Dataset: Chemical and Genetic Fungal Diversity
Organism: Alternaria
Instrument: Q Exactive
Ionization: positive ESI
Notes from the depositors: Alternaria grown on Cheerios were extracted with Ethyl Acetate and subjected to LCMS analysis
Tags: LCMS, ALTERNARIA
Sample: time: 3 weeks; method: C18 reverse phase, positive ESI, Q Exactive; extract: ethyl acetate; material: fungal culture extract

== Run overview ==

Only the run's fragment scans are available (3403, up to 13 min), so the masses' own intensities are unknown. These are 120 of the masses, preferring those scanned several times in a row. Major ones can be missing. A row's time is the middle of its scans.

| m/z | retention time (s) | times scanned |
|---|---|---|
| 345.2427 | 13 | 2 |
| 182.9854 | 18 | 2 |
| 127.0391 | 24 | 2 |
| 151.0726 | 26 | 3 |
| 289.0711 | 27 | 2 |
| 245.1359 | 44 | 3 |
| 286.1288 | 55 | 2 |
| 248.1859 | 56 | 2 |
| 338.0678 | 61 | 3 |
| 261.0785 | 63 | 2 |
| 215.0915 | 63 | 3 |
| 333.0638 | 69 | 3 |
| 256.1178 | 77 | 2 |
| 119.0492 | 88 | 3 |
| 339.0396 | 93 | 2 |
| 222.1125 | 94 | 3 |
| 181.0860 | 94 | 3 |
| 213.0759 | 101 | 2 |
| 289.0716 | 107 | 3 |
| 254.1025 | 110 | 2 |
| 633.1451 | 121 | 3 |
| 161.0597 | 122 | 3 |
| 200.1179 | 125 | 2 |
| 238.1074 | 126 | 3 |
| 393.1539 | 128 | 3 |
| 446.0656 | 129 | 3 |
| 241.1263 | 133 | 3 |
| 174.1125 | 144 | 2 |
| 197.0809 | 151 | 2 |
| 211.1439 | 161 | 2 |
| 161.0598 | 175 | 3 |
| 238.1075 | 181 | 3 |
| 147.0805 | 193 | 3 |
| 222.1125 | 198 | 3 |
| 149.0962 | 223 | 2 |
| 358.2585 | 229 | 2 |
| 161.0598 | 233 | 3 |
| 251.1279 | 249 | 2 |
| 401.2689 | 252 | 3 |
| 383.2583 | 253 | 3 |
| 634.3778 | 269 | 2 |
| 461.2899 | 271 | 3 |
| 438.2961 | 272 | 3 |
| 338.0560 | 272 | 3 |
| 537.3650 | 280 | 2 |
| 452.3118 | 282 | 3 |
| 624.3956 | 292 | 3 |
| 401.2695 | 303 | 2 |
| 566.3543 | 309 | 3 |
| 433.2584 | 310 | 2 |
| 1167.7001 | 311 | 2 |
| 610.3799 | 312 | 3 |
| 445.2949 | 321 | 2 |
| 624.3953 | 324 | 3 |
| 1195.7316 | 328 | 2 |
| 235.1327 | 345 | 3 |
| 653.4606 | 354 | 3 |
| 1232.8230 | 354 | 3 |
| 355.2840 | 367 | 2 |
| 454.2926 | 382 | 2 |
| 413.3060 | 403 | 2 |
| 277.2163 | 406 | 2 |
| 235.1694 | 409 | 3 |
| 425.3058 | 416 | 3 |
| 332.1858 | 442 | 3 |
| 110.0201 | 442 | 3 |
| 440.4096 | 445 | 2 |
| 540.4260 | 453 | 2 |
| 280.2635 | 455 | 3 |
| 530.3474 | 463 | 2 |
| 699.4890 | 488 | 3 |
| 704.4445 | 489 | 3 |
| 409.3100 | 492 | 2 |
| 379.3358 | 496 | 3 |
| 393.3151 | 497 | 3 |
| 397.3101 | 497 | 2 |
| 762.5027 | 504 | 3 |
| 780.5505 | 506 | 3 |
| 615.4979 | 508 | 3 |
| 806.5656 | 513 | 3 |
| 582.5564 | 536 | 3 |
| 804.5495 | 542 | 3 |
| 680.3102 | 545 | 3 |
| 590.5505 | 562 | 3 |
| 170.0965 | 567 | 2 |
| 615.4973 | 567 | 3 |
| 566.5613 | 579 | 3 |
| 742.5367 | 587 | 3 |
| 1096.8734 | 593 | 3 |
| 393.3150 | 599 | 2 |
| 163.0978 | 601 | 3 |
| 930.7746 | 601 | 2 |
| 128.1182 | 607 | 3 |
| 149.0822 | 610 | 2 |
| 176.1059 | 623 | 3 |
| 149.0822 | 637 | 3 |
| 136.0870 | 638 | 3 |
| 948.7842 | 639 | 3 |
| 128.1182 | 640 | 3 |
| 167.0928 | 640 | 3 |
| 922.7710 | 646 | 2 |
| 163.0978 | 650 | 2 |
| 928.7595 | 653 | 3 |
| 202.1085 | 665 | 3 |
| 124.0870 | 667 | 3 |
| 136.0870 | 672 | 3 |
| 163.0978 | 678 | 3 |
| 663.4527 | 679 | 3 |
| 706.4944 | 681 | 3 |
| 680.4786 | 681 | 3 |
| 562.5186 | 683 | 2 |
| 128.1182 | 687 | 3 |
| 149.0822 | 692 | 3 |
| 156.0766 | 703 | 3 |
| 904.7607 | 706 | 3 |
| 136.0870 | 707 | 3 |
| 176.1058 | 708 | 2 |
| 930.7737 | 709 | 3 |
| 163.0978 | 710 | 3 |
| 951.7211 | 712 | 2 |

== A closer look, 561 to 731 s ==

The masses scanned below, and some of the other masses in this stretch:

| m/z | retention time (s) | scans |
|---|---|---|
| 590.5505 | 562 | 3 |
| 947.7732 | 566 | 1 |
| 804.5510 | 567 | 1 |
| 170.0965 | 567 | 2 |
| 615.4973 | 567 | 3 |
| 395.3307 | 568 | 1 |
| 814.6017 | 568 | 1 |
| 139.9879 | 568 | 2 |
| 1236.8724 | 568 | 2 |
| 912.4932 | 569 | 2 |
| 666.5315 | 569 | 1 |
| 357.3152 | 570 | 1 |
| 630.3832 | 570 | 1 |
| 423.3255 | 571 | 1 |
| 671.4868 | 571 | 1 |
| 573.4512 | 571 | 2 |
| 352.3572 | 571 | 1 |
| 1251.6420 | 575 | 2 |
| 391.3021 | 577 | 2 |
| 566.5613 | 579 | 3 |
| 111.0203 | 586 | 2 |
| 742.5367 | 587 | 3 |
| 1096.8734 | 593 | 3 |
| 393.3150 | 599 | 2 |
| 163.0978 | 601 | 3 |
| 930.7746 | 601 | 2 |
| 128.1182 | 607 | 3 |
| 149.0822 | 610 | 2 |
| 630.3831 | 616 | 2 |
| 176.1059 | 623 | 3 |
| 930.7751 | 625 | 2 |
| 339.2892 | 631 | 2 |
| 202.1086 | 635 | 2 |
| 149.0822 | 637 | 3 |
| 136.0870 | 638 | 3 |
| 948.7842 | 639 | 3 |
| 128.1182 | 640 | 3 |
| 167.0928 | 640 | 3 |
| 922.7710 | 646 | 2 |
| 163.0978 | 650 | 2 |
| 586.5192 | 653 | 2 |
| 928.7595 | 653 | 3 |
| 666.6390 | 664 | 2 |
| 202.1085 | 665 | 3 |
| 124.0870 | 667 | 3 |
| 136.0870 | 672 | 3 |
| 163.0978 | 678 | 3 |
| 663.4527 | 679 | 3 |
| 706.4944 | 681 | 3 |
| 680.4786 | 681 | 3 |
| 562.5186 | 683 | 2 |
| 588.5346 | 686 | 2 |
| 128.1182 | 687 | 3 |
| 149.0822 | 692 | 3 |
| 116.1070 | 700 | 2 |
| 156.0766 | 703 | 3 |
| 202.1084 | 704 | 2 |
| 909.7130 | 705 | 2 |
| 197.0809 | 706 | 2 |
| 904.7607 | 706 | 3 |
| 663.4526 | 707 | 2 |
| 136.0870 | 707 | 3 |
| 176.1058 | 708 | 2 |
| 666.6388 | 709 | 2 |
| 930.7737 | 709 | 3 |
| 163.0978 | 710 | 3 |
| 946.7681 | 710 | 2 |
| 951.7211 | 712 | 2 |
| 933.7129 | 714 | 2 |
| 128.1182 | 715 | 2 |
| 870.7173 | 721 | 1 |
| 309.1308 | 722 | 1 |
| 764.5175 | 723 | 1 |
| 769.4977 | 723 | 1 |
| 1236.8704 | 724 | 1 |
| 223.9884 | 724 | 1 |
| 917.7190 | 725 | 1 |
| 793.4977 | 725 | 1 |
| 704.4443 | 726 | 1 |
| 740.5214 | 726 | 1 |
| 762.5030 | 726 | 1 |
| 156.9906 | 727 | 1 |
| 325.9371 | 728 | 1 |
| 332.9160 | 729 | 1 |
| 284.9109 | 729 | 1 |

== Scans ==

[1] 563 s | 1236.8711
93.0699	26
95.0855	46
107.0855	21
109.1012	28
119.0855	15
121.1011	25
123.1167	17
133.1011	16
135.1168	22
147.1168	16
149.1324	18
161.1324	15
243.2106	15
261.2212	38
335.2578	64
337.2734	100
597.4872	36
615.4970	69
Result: Low-mass fragments fit 161.1324 C12H17+, 149.1324 C11H17+, 147.1168 C11H15+, 135.1168 C10H15+, 133.1011 C10H13+, 123.1167 C9H15+, 121.1011 C9H13+, 119.0855 C9H11+, 109.1012 C8H13+, 107.0855 C8H11+, 95.0855 C7H11+, 93.0699 C7H9+.

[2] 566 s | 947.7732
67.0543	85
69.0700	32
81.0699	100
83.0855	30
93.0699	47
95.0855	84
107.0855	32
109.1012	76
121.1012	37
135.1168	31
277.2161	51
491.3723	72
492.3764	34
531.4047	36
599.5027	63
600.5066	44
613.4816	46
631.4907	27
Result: Low-mass fragments fit 135.1168 C10H15+, 121.1012 C9H13+, 109.1012 C8H13+, 107.0855 C8H11+, 95.0855 C7H11+, 93.0699 C7H9+, 83.0855 C6H11+, 81.0699 C6H9+, 69.0700 C5H9+, 67.0543 C5H7+.

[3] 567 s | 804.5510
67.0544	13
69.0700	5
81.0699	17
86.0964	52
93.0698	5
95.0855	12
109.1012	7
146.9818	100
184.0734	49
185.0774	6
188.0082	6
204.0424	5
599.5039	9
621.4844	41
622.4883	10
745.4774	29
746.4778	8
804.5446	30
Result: Ion C44H80NNaO8P+, likely [M+Na]+ of C44H80NO8P; structure open. Confidence 0.73. Class: Glycerophospholipids.
Peak assignments: 67.0544 C5H7+; 69.0700 C5H9+; 81.0699 C6H9+; 86.0964 C5H12N+; 93.0698 C7H9+; 95.0855 C7H11+; 109.1012 C8H13+; 146.9818 C2H5NaO4P+; 188.0082 C4H8NNaO4P+; 599.5039 C39H67O4+; 745.4774 C41H71NaO8P+ (loss of C3H9N); 804.5446 precursor

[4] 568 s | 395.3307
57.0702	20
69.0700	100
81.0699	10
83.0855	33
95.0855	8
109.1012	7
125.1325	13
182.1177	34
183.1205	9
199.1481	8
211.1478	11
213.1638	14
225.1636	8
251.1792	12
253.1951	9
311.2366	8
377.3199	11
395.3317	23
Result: Ion C28H43O+, likely [M+H]+ of C28H42O; structure open. Confidence 0.76. Class: Steroids and steroid derivatives.
Possible structures (probability): CC(C)C(C)C=CC(C)C1CC=C2C3=C(CCC21C)C1(C)CCC(O)CC1=CC3 as [M+H]+, p=0.34; Cerevisterol, CC(C)C(C)C=CC(C)C1CCC2C3=CC(O)C4(O)CC(O)CCC4(C)C3CCC21C as [M+H-2H2O]+, p=0.14; not listed, p=0.52
Peak assignments: 57.0702 C4H9+; 69.0700 C5H9+; 81.0699 C6H9+; 83.0855 C6H11+; 95.0855 C7H11+; 109.1012 C8H13+; 125.1325 C9H17+; 199.1481 C15H19+ (loss of C13H24O); 211.1478 C16H19+ (loss of C12H24O); 213.1638 C16H21+ (loss of C12H22O); 225.1636 C17H21+ (loss of C11H22O); 251.1792 C19H23+ (loss of C9H20O); 253.1951 C19H25+ (loss of C9H18O); 311.2366 C22H31O+ (loss of C6H12); 377.3199 C28H41+ (loss of H2O); 395.3317 precursor

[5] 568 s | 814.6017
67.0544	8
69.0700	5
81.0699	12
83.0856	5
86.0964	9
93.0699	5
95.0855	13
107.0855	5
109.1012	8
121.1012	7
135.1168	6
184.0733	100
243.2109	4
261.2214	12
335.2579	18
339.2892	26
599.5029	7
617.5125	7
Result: Low-mass fragments fit 135.1168 C10H15+, 121.1012 C9H13+, 109.1012 C8H13+, 107.0855 C8H11+, 95.0855 C7H11+, 93.0699 C7H9+, 86.0964 C5H12N+, 83.0856 C6H11+, 81.0699 C6H9+, 67.0544 C5H7+.

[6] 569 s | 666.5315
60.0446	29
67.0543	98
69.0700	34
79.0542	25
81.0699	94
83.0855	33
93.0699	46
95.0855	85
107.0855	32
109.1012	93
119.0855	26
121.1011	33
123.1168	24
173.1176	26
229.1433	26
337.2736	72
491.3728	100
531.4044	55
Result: Tentative formulas, best first: C39H72NO7+ 0.56. Under C39H72NO7+: assigned ions: 491.3728 C30H51O5+, 337.2736 C21H37O3+, 229.1433 C12H21O4+, 173.1176 C9H17O3+, 123.1168 C9H15+, 121.1011 C9H13+, 119.0855 C9H11+, 109.1012 C8H13+, 107.0855 C8H11+, 95.0855 C7H11+, 93.0699 C7H9+, 83.0855 C6H11+, 81.0699 C6H9+, 79.0542 C6H7+, 69.0700 C5H9+, 67.0543 C5H7+, 60.0446 C2H6NO+.

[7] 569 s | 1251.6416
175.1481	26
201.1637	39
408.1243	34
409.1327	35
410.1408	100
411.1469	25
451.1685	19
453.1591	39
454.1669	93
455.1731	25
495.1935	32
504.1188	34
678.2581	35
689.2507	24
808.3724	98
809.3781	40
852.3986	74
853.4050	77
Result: Unassigned.

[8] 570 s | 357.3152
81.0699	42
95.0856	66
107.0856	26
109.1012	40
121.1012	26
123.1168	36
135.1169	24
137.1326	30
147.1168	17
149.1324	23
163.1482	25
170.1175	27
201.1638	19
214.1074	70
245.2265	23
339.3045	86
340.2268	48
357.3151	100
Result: Ion C25H41O+, likely [M+H]+ of C25H40O; structure open. Confidence 0.75.
Peak assignments: 81.0699 C6H9+; 95.0856 C7H11+; 107.0856 C8H11+; 109.1012 C8H13+; 121.1012 C9H13+; 123.1168 C9H15+; 135.1169 C10H15+; 137.1326 C10H17+; 147.1168 C11H15+; 149.1324 C11H17+; 163.1482 C12H19+ (loss of C13H22O); 201.1638 C15H21+ (loss of C10H20O); 245.2265 C18H29+ (loss of C7H12O); 339.3045 C25H39+ (loss of H2O); 357.3151 precursor

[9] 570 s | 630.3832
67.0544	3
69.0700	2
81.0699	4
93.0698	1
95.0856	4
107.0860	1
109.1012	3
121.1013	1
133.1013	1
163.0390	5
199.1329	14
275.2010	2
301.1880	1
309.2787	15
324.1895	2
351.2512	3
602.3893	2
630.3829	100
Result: Ion C31H53N5NaO7+, likely [M+Na]+ of C31H53N5O7; structure open. Confidence 0.86. Class: Peptidomimetics. This ion alone may not settle the call.
Peak assignments: 67.0544 C5H7+; 69.0700 C5H9+; 81.0699 C6H9+; 93.0698 C7H9+; 95.0856 C7H11+; 107.0860 C8H11+; 109.1012 C8H13+; 121.1013 C9H13+; 133.1013 C10H13+; 163.0390 C9H7O3+; 199.1329 C11H19O3+; 275.2010 C18H27O2+; 309.2787 C20H37O2+; 324.1895 C14H27N3NaO4+; 602.3893 C30H53N5NaO6+ (loss of CO); 630.3829 precursor

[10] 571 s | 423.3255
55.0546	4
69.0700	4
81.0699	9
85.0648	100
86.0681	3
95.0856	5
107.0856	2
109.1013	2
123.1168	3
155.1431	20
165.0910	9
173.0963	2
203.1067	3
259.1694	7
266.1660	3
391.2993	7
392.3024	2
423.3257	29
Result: Best ion formula, uncertain: C29H43O2+. Confidence 0.72.
Peak assignments: 81.0699 C6H9+; 85.0648 C5H9O+; 95.0856 C7H11+; 155.1431 C10H19O+; 165.0910 C10H13O2+; 259.1694 C17H23O2+ (loss of C12H20); 391.2993 C28H39O+ (loss of CH4O); 423.3257 precursor

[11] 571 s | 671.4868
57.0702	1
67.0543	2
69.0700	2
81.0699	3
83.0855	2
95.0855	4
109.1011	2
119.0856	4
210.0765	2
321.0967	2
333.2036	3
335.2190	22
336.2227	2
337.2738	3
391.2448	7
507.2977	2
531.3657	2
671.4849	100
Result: Best ion formula, uncertain: C39H68NaO7+.
Peak assignments: 57.0702 C4H9+; 67.0543 C5H7+; 69.0700 C5H9+; 81.0699 C6H9+; 83.0855 C6H11+; 95.0855 C7H11+; 109.1011 C8H13+; 119.0856 C9H11+; 333.2036 C18H30NaO4+; 335.2190 C18H32NaO4+; 337.2738 C21H37O3+; 391.2448 C21H36NaO5+; 531.3657 C30H52NaO6+ (loss of C9H16O); 671.4849 precursor

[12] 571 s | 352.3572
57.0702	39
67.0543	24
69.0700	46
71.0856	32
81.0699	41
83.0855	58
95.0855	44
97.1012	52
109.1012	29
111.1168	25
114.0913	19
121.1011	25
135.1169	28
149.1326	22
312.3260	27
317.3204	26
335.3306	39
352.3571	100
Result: Ion C23H46NO+, likely [M+H]+ of C23H45NO; structure open. Confidence 0.92.
Peak assignments: 57.0702 C4H9+; 67.0543 C5H7+; 69.0700 C5H9+; 71.0856 C5H11+; 81.0699 C6H9+; 83.0855 C6H11+; 95.0855 C7H11+; 97.1012 C7H13+; 109.1012 C8H13+; 111.1168 C8H15+; 114.0913 C6H12NO+; 121.1011 C9H13+; 135.1169 C10H15+; 149.1326 C11H17+; 312.3260 C20H42NO+ (loss of C3H4); 317.3204 C23H41+ (loss of H2O + NH3); 335.3306 C23H43O+ (loss of NH3); 352.3571 precursor

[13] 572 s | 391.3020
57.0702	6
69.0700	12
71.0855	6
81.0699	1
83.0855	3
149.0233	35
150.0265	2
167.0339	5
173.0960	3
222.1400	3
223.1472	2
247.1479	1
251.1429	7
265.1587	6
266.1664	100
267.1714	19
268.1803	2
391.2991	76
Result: Low-mass fragments fit 71.0855 C5H11+, 69.0700 C5H9+, 57.0702 C4H9+.

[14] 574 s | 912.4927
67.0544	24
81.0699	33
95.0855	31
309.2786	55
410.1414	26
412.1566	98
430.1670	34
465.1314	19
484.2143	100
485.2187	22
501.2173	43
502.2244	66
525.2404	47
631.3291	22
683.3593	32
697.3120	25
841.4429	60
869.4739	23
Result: Low-mass fragments fit 95.0855 C7H11+, 81.0699 C6H9+, 67.0544 C5H7+.

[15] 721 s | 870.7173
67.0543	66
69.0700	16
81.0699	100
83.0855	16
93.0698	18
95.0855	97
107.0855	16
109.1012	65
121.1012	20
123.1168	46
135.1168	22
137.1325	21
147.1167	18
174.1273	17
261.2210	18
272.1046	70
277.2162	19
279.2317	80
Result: Low-mass fragments fit 174.1273 C12H16N+, 147.1167 C11H15+, 137.1325 C10H17+, 135.1168 C10H15+, 123.1168 C9H15+, 121.1012 C9H13+, 109.1012 C8H13+, 107.0855 C8H11+, 95.0855 C7H11+, 93.0698 C7H9+, 83.0855 C6H11+, 81.0699 C6H9+, 69.0700 C5H9+, 67.0543 C5H7+.

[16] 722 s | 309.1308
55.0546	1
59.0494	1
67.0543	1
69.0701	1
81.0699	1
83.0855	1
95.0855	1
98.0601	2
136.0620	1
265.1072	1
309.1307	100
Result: Best ion formula, uncertain: C14H22NaO6+. Confidence 0.70.
Peak assignments: 55.0546 C4H7+; 59.0494 C3H7O+; 67.0543 C5H7+; 69.0701 C5H9+; 81.0699 C6H9+; 83.0855 C6H11+; 95.0855 C7H11+; 309.1307 precursor

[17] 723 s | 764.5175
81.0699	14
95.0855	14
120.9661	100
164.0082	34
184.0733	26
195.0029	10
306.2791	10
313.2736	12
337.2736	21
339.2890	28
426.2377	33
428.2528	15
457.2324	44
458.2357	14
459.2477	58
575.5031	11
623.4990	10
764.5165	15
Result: Best ion formula, uncertain: C41H76NNaO8P+. Confidence 0.78.
Peak assignments: 81.0699 C6H9+; 95.0855 C7H11+; 164.0082 C2H8NNaO4P+; 195.0029 C3H9NaO6P+; 306.2791 C20H36NO+; 313.2736 C19H37O3+; 337.2736 C21H37O3+; 339.2890 C21H39O3+; 426.2377 C20H38NNaO5P+; 428.2528 C20H40NNaO5P+; 457.2324 C21H39NaO7P+; 459.2477 C21H41NaO7P+; 623.4990 C39H68NaO4+ (loss of C2H8NO4P); 764.5165 precursor

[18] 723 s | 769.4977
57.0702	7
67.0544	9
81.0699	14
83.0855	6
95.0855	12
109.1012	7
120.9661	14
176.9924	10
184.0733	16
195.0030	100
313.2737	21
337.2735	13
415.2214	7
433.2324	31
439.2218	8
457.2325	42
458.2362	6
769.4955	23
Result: Ion C40H75NaO10P+, likely [M+Na]+ of C40H75O10P; structure open. Confidence 0.91. Class: Glycerophospholipids. A better scan would help confirm this.
Peak assignments: 57.0702 C4H9+; 67.0544 C5H7+; 81.0699 C6H9+; 83.0855 C6H11+; 95.0855 C7H11+; 109.1012 C8H13+; 176.9924 C3H7NaO5P+; 195.0030 C3H9NaO6P+; 313.2737 C19H37O3+; 337.2735 C21H37O3+; 415.2214 C19H37NaO6P+; 433.2324 C19H39NaO7P+; 439.2218 C21H37NaO6P+; 457.2325 C21H39NaO7P+; 769.4955 precursor

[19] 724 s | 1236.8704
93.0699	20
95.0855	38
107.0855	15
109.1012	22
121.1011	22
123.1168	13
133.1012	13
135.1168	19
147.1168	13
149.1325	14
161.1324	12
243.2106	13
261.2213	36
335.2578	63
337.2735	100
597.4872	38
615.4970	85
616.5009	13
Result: Low-mass fragments fit 161.1324 C12H17+, 149.1325 C11H17+, 147.1168 C11H15+, 135.1168 C10H15+, 133.1012 C10H13+, 123.1168 C9H15+, 121.1011 C9H13+, 109.1012 C8H13+, 107.0855 C8H11+, 95.0855 C7H11+, 93.0699 C7H9+.

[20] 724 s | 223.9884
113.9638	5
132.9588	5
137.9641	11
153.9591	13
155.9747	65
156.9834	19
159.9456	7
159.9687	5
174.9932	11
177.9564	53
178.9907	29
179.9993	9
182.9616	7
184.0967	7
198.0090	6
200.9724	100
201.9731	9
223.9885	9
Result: Reads as inorganic or metal-containing ion. Confidence 0.80.

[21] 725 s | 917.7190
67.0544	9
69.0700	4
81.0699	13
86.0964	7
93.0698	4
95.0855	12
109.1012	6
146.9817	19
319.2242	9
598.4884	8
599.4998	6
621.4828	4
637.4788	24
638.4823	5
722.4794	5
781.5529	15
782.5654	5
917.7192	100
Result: Low-mass fragments fit 109.1012 C8H13+, 95.0855 C7H11+, 93.0698 C7H9+, 86.0964 C5H12N+, 81.0699 C6H9+, 69.0700 C5H9+, 67.0544 C5H7+.

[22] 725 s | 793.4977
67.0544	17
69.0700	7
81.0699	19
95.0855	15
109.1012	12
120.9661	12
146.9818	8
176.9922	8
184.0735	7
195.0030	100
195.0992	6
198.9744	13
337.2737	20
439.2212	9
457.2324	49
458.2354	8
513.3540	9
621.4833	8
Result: Low-mass fragments fit 109.1012 C8H13+, 95.0855 C7H11+, 81.0699 C6H9+, 69.0700 C5H9+, 67.0544 C5H7+.

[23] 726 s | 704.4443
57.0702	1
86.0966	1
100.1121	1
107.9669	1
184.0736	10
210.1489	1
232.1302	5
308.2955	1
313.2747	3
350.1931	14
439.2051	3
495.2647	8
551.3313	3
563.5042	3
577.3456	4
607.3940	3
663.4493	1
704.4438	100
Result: Low-mass fragments fit 100.1121 C6H14N+, 86.0966 C5H12N+, 57.0702 C4H9+.

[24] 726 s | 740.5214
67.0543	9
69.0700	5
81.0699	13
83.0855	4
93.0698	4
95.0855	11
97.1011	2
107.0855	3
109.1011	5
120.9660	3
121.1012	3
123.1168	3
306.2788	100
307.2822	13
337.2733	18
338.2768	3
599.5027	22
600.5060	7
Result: Ion C41H75NO8P+, likely [M+H]+ of C41H74NO8P; structure open. Confidence 0.99.
Peak assignments: 67.0543 C5H7+; 69.0700 C5H9+; 81.0699 C6H9+; 95.0855 C7H11+; 109.1011 C8H13+; 306.2788 C20H36NO+; 337.2733 C21H37O3+; 599.5027 C39H67O4+ (loss of C2H8NO4P)

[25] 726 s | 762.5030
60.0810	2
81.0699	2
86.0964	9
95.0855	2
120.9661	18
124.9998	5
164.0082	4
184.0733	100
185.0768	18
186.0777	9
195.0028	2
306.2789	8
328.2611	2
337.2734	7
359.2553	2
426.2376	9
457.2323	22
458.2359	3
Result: Best ion formula, uncertain: C41H74NNaO8P+. Confidence 0.90. Class: Glycerophospholipids. A better scan would help confirm this.
Peak assignments: 86.0964 C5H12N+; 164.0082 C2H8NNaO4P+; 306.2789 C20H36NO+; 337.2734 C21H37O3+; 426.2376 C20H38NNaO5P+; 457.2323 C21H39NaO7P+

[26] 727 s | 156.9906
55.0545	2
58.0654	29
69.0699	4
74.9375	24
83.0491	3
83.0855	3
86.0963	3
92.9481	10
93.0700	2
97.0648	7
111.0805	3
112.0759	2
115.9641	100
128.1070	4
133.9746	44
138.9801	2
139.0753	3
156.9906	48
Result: Reads as inorganic or metal-containing ion. Confidence 0.80.

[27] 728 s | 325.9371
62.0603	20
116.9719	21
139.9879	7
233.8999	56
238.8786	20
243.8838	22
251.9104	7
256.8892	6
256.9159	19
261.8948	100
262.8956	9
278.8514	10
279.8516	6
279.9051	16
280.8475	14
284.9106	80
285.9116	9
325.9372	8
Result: Reads as inorganic or metal-containing ion. Confidence 0.80.

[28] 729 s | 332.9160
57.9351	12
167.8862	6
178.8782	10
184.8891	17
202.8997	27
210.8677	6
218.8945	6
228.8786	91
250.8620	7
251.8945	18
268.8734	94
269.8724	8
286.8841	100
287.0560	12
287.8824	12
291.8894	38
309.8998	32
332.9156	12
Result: Reads as inorganic or metal-containing ion. Confidence 0.80.

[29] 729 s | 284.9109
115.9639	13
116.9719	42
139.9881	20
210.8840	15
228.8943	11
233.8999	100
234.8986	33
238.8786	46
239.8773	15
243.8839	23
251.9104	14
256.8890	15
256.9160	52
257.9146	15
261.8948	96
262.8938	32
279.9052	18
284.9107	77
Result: Reads as inorganic or metal-containing ion. Confidence 0.80.

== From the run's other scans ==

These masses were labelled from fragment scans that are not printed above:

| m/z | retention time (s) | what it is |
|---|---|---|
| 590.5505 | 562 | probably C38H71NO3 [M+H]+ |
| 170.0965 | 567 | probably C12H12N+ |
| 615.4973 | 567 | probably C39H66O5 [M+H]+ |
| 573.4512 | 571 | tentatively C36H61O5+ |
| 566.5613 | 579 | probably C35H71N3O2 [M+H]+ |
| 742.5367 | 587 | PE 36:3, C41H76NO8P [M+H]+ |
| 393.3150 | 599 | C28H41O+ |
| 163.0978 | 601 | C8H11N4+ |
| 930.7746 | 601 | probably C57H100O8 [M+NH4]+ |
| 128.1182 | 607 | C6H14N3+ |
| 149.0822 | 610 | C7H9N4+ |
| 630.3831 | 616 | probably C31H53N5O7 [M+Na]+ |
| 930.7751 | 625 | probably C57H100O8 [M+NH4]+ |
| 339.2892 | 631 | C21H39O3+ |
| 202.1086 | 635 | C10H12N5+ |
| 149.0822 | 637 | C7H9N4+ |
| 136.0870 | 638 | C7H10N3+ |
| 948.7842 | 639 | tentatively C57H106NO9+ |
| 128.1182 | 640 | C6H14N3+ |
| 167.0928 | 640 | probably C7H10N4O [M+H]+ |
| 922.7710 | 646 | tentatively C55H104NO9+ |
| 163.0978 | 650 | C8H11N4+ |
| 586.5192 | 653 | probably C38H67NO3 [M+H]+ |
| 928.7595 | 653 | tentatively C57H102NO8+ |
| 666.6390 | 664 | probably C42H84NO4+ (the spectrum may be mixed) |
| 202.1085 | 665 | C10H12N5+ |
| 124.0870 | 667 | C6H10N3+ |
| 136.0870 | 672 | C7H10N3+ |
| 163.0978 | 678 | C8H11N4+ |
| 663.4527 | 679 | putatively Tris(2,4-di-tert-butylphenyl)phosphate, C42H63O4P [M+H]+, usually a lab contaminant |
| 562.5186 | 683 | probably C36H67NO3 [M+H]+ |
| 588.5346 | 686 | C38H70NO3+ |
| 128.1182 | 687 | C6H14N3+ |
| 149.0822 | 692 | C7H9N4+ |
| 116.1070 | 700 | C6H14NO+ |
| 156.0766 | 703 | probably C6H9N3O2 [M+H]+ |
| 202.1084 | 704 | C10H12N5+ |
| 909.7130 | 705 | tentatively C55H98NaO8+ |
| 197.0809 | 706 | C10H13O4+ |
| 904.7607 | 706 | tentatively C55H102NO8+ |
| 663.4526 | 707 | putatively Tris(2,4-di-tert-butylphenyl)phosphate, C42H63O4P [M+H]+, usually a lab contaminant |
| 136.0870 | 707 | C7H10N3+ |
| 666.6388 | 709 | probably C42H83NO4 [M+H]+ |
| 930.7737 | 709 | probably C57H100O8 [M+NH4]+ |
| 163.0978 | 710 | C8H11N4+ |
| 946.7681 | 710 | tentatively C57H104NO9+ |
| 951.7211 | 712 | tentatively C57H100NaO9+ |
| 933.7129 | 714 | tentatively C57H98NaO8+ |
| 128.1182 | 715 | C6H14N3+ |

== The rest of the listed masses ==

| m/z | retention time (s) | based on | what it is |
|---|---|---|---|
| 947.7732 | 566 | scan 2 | unknown |
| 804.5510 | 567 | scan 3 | probably C44H80NO8P [M+Na]+ |
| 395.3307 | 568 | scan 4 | probably C28H42O [M+H]+ |
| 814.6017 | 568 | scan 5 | unknown |
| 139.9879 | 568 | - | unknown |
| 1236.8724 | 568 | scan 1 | unknown |
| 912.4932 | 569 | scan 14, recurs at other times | unknown (perhaps background, or a peak's tail) |
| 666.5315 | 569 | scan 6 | unknown |
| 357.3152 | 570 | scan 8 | probably C25H40O [M+H]+ |
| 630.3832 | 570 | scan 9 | probably C31H53N5O7 [M+Na]+ |
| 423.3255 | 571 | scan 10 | tentatively C29H43O2+ |
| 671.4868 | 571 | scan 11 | tentatively C39H68NaO7+ |
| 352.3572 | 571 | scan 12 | probably C23H45NO [M+H]+ |
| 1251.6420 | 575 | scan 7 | unknown |
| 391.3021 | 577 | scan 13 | unknown |
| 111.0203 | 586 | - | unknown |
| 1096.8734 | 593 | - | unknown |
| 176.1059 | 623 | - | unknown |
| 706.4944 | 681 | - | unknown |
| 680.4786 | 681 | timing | probably [M+NH4]+ of the molecule that gives 663.4527 (putatively Tris(2,4-di-tert-butylphenyl)phosphate), usually a lab contaminant |
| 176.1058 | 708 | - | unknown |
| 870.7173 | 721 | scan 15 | unknown |
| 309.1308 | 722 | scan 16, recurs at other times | tentatively C14H22NaO6+ (perhaps background, or a peak's tail) |
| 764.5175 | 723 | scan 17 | tentatively C41H76NNaO8P+ |
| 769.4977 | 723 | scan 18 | probably C40H75O10P [M+Na]+ |
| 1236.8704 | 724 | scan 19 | unknown |
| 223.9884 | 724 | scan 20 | probably an inorganic or metal-containing ion |
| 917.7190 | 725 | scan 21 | unknown |
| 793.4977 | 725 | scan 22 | unknown |
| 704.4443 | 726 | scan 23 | unknown |
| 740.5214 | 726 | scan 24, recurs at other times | probably C41H74NO8P [M+H]+ (perhaps background, or a peak's tail) |
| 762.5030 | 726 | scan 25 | tentatively C41H74NNaO8P+ |
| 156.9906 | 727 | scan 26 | probably an inorganic or metal-containing ion |
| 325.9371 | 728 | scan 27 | probably an inorganic or metal-containing ion |
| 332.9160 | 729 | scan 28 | probably an inorganic or metal-containing ion |
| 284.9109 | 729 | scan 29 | probably an inorganic or metal-containing ion |

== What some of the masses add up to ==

- At 679 s, 2 masses probably come from one molecule, putatively Tris(2,4-di-tert-butylphenyl)phosphate (C42H63O4P), usually a lab contaminant: 663.4527 [M+H]+ and 680.4786 [M+NH4]+.